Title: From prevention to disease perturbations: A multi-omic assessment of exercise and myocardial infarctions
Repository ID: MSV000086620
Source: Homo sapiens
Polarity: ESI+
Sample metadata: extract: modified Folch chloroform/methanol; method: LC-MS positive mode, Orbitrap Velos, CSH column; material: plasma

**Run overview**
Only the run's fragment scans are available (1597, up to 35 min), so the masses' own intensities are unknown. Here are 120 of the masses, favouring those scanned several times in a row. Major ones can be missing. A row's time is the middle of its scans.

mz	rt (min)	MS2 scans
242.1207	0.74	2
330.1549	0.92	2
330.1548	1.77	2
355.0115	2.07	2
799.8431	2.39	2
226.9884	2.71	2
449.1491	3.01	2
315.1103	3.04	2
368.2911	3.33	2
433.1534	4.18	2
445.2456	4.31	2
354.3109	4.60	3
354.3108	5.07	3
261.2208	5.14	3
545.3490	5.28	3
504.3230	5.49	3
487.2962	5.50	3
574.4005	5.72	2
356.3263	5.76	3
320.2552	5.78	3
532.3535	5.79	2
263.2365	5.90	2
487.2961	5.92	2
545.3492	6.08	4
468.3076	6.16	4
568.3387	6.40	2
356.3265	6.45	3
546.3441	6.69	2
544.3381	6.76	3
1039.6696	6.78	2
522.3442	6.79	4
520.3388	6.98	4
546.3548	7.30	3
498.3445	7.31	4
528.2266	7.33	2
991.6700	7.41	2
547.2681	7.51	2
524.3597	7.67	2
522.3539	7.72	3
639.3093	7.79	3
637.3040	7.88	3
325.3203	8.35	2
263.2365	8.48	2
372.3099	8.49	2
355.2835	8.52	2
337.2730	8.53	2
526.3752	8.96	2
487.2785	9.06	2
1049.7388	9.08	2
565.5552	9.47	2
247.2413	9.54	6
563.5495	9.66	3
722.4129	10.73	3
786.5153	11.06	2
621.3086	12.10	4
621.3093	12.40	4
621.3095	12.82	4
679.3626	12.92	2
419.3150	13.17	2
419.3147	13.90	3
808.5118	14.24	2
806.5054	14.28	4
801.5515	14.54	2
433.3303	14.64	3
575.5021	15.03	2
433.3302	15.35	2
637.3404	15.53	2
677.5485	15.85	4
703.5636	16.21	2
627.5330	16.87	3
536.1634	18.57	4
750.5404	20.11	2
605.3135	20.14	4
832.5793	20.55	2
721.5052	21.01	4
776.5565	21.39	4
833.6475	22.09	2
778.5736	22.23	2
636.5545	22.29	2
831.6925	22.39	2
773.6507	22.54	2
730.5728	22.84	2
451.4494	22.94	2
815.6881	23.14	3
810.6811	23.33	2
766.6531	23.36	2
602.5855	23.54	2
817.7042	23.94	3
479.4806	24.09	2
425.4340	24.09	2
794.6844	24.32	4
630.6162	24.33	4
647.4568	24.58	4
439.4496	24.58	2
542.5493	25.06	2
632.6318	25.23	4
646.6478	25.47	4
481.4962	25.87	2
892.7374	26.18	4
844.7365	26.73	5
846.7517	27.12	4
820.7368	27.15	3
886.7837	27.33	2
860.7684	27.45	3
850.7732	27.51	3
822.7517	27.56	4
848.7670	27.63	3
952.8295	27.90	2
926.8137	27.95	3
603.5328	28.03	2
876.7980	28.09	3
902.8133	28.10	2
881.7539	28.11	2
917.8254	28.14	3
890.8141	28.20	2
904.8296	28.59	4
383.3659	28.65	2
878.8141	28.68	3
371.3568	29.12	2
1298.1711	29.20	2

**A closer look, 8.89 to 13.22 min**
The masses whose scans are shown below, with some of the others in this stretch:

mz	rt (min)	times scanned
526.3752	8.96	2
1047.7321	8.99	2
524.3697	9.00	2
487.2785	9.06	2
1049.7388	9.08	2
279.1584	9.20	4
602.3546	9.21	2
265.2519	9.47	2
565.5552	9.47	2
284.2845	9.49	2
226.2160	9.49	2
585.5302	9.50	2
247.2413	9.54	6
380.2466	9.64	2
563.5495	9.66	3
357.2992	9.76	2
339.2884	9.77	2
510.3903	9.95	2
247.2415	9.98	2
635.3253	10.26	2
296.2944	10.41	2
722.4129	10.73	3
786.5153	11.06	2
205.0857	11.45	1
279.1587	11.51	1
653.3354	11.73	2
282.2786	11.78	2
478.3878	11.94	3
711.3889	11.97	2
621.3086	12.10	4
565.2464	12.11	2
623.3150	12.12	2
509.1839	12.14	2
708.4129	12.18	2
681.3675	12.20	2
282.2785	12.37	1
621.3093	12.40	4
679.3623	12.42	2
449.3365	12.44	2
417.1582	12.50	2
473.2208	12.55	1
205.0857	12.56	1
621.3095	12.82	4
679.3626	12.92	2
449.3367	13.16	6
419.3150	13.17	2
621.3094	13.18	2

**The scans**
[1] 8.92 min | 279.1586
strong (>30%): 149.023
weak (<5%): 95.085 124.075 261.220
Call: Ion C16H23O4+, likely [M+H]+ of C16H22O4; structure open. (p = 0.99). Likely class: Benzene and substituted derivatives.
Annotated peaks: 149.023 C8H5O3+

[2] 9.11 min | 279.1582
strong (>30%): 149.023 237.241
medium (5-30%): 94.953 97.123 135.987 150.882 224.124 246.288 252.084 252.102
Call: Ion C16H23O4+, likely [M+H]+ of C16H22O4; structure open.

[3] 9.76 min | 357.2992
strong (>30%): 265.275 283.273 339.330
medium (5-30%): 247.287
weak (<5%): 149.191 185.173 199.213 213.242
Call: Tentative composition C21H41O4+. A better scan would help confirm this. Much of the strong signal is not assigned to this ion.

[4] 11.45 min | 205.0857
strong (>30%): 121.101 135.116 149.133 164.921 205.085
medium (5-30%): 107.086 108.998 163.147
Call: The ion is C12H13O3+. A better scan would help confirm this.

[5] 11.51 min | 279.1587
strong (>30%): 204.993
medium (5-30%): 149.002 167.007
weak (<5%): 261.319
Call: Tentative composition C16H23O4+. A better scan would help confirm this. Much of the strong signal is not assigned to this ion.

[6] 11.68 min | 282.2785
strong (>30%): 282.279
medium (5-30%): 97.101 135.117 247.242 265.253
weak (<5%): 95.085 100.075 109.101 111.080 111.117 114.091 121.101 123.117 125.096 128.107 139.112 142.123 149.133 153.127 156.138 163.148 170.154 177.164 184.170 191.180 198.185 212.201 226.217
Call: A weak lead: FA 18:1 amide, C18H35NO, [M+H]+. (p = 0.61).
Annotated peaks: 95.085 C7H11+; 97.101 C7H13+; 100.075 C5H10NO+; 109.101 C8H13+; 111.080 C7H11O+; 111.117 C8H15+; 114.091 C6H12NO+; 121.101 C9H13+; 123.117 C9H15+; 125.096 C8H13O+; 128.107 C7H14NO+; 135.117 C10H15+; 139.112 C9H15O+; 142.123 C8H16NO+; 149.133 C11H17+; 153.127 C10H17O+; 156.138 C9H18NO+; 170.154 C10H20NO+; 184.170 C11H22NO+ (loss of C7H14); 198.185 C12H24NO+ (loss of C6H12); 212.201 C13H26NO+ (loss of C5H10); 226.217 C14H28NO+ (loss of C4H8); 247.242 C18H31+ (loss of H2O + NH3); 265.253 C18H33O+ (loss of NH3); 282.279 precursor

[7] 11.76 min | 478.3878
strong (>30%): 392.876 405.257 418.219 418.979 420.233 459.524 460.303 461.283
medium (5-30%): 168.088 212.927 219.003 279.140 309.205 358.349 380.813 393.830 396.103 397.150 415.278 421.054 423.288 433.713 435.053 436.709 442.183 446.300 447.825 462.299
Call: Tentative composition C29H52NO4+. Much of the strong signal is not assigned to this ion.

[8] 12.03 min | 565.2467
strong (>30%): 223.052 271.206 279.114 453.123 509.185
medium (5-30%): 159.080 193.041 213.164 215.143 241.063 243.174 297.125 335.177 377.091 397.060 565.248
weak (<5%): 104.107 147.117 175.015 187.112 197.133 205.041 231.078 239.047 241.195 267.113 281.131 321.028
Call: Tentative composition C29H43O7P2+. (p = 0.58).
Annotated peaks: 159.080 C11H11O+; 213.164 C16H21+; 215.143 C15H19O+; 223.052 C11H12O3P+; 241.063 C11H14O4P+; 243.174 C17H23O+; 271.206 C19H27O+; 279.114 C15H20O3P+; 297.125 C15H22O4P+; 335.177 C19H28O3P+; 377.091 C15H23O7P2+; 397.060 C17H19O7P2+; 453.123 C21H27O7P2+; 509.185 C25H35O7P2+ (loss of C4H8); 565.248 precursor

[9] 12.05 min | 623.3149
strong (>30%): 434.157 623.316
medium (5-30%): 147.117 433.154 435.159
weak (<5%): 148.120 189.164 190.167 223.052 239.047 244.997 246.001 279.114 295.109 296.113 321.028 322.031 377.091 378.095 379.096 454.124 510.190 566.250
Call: Tentative composition C33H51O7P2+. What was isolated is the M+2 isotope of that ion.

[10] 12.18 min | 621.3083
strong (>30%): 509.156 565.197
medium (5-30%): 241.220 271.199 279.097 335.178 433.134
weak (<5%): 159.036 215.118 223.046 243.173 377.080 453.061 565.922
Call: The ion is C33H51O7P2+. A better scan would help confirm this. Much of the strong signal is not assigned to this ion.

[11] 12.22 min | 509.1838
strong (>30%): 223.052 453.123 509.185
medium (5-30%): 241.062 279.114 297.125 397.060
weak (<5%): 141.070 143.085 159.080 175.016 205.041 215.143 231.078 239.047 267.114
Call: Likely metal adduct ion. (p = 0.66)

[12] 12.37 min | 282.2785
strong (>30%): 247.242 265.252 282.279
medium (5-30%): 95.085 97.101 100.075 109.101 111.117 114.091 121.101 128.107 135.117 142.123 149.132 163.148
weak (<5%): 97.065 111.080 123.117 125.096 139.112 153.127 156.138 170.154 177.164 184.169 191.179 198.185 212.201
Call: A weak lead: FA 18:1 amide, C18H35NO, [M+H]+. (p = 0.61).
Annotated peaks: 95.085 C7H11+; 97.065 C6H9O+; 97.101 C7H13+; 100.075 C5H10NO+; 109.101 C8H13+; 111.080 C7H11O+; 111.117 C8H15+; 114.091 C6H12NO+; 121.101 C9H13+; 123.117 C9H15+; 125.096 C8H13O+; 128.107 C7H14NO+; 135.117 C10H15+; 139.112 C9H15O+; 142.123 C8H16NO+; 149.132 C11H17+; 153.127 C10H17O+; 156.138 C9H18NO+; 170.154 C10H20NO+; 184.169 C11H22NO+ (loss of C7H14); 198.185 C12H24NO+ (loss of C6H12); 212.201 C13H26NO+ (loss of C5H10); 247.242 C18H31+ (loss of H2O + NH3); 265.252 C18H33O+ (loss of NH3); 282.279 precursor

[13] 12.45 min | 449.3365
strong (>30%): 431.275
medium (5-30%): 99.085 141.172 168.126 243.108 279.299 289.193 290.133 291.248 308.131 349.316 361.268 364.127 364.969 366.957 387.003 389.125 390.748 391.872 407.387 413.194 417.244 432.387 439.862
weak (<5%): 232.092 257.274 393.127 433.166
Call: Tentative composition C26H45N2O4+. A better scan would help confirm this. Much of the strong signal is not assigned to this ion.

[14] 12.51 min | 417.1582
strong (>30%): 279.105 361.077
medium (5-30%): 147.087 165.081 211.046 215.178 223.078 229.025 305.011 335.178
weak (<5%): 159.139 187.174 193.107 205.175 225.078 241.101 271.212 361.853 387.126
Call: Tentative composition C19H31O6P2+. A better scan would help confirm this. Much of the strong signal is not assigned to this ion.

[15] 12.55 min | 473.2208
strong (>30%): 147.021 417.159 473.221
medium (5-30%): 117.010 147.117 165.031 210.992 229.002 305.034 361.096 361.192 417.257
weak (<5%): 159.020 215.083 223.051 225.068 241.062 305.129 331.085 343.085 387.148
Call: Precursor loses C4H8 to 417.159. By mass alone: 147.117 C11H15+. Candidate ion formulas, none certain: C23H39O6P2+ 0.27.

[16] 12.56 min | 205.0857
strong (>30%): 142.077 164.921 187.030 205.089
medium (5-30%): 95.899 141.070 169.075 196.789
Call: Precursor loses CH2O2 + H2O to 141.070. By mass alone: 141.070 C11H9+.

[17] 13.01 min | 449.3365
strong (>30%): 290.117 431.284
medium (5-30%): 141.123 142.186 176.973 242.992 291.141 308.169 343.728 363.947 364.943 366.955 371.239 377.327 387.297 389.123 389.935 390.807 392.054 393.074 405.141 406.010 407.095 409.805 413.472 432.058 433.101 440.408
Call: The ion is C26H45N2O4+. A better scan would help confirm this. Much of the strong signal is not assigned to this ion.

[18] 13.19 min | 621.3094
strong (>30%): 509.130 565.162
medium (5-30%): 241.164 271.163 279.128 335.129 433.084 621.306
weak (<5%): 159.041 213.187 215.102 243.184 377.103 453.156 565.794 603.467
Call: The ion is C33H51O7P2+. A better scan would help confirm this. Much of the strong signal is not assigned to this ion.

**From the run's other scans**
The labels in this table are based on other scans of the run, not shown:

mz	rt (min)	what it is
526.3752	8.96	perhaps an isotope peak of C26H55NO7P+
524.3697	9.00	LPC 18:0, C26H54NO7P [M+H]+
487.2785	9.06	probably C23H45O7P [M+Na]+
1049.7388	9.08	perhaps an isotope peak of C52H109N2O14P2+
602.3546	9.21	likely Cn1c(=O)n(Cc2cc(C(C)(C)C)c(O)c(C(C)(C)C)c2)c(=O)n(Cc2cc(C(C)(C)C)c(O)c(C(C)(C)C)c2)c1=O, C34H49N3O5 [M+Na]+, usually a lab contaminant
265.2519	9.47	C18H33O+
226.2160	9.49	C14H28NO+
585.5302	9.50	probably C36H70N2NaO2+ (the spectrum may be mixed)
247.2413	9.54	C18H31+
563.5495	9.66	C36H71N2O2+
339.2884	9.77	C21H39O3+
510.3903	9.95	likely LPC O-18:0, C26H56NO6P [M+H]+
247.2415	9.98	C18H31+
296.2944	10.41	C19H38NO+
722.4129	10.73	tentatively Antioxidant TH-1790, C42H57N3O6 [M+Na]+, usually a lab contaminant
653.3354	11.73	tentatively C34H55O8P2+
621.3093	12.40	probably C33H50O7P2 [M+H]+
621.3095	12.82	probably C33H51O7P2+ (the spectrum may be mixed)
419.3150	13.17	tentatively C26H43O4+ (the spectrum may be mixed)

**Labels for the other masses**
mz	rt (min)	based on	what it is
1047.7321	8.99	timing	probably [2M+H]+ of the molecule that gives 524.3697 (LPC 18:0)
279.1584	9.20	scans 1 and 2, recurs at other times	probably C16H22O4 [M+H]+ (perhaps background, or a peak's tail)
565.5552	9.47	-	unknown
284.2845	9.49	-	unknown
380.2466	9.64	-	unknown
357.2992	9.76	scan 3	tentatively C21H41O4+ (the spectrum may be mixed)
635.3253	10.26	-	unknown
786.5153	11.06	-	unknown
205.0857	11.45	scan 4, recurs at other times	probably C12H13O3+ (perhaps background, or a peak's tail)
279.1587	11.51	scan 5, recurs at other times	tentatively C16H23O4+ (the spectrum may be mixed) (perhaps background, or a peak's tail)
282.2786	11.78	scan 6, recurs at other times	tentatively FA 18:1 amide, C18H35NO [M+H]+, usually a lab contaminant (perhaps background, or a peak's tail)
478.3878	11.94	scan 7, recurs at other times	tentatively C29H52NO4+ (the spectrum may be mixed) (perhaps background, or a peak's tail)
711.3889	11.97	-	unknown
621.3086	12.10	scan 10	probably C33H51O7P2+ (the spectrum may be mixed)
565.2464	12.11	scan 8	tentatively C29H43O7P2+
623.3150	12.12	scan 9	perhaps an isotope peak of C33H51O7P2+
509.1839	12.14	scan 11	probably a metal adduct ion
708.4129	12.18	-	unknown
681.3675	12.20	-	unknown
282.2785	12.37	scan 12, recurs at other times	tentatively FA 18:1 amide, C18H35NO [M+H]+, usually a lab contaminant (perhaps background, or a peak's tail)
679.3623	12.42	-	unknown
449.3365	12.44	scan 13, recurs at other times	tentatively C26H45N2O4+ (the spectrum may be mixed) (perhaps background, or a peak's tail)
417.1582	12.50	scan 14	tentatively C19H31O6P2+ (the spectrum may be mixed)
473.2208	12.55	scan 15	unknown
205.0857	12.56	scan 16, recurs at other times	unknown (perhaps background, or a peak's tail)
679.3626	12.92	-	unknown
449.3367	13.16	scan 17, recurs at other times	probably C26H45N2O4+ (the spectrum may be mixed) (perhaps background, or a peak's tail)
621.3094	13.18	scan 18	probably C33H51O7P2+ (the spectrum may be mixed)

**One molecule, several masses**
- At 9.00 min, 2 masses probably come from one molecule, LPC 18:0 (C26H54NO7P): 524.3697 [M+H]+ and 1047.7321 [2M+H]+.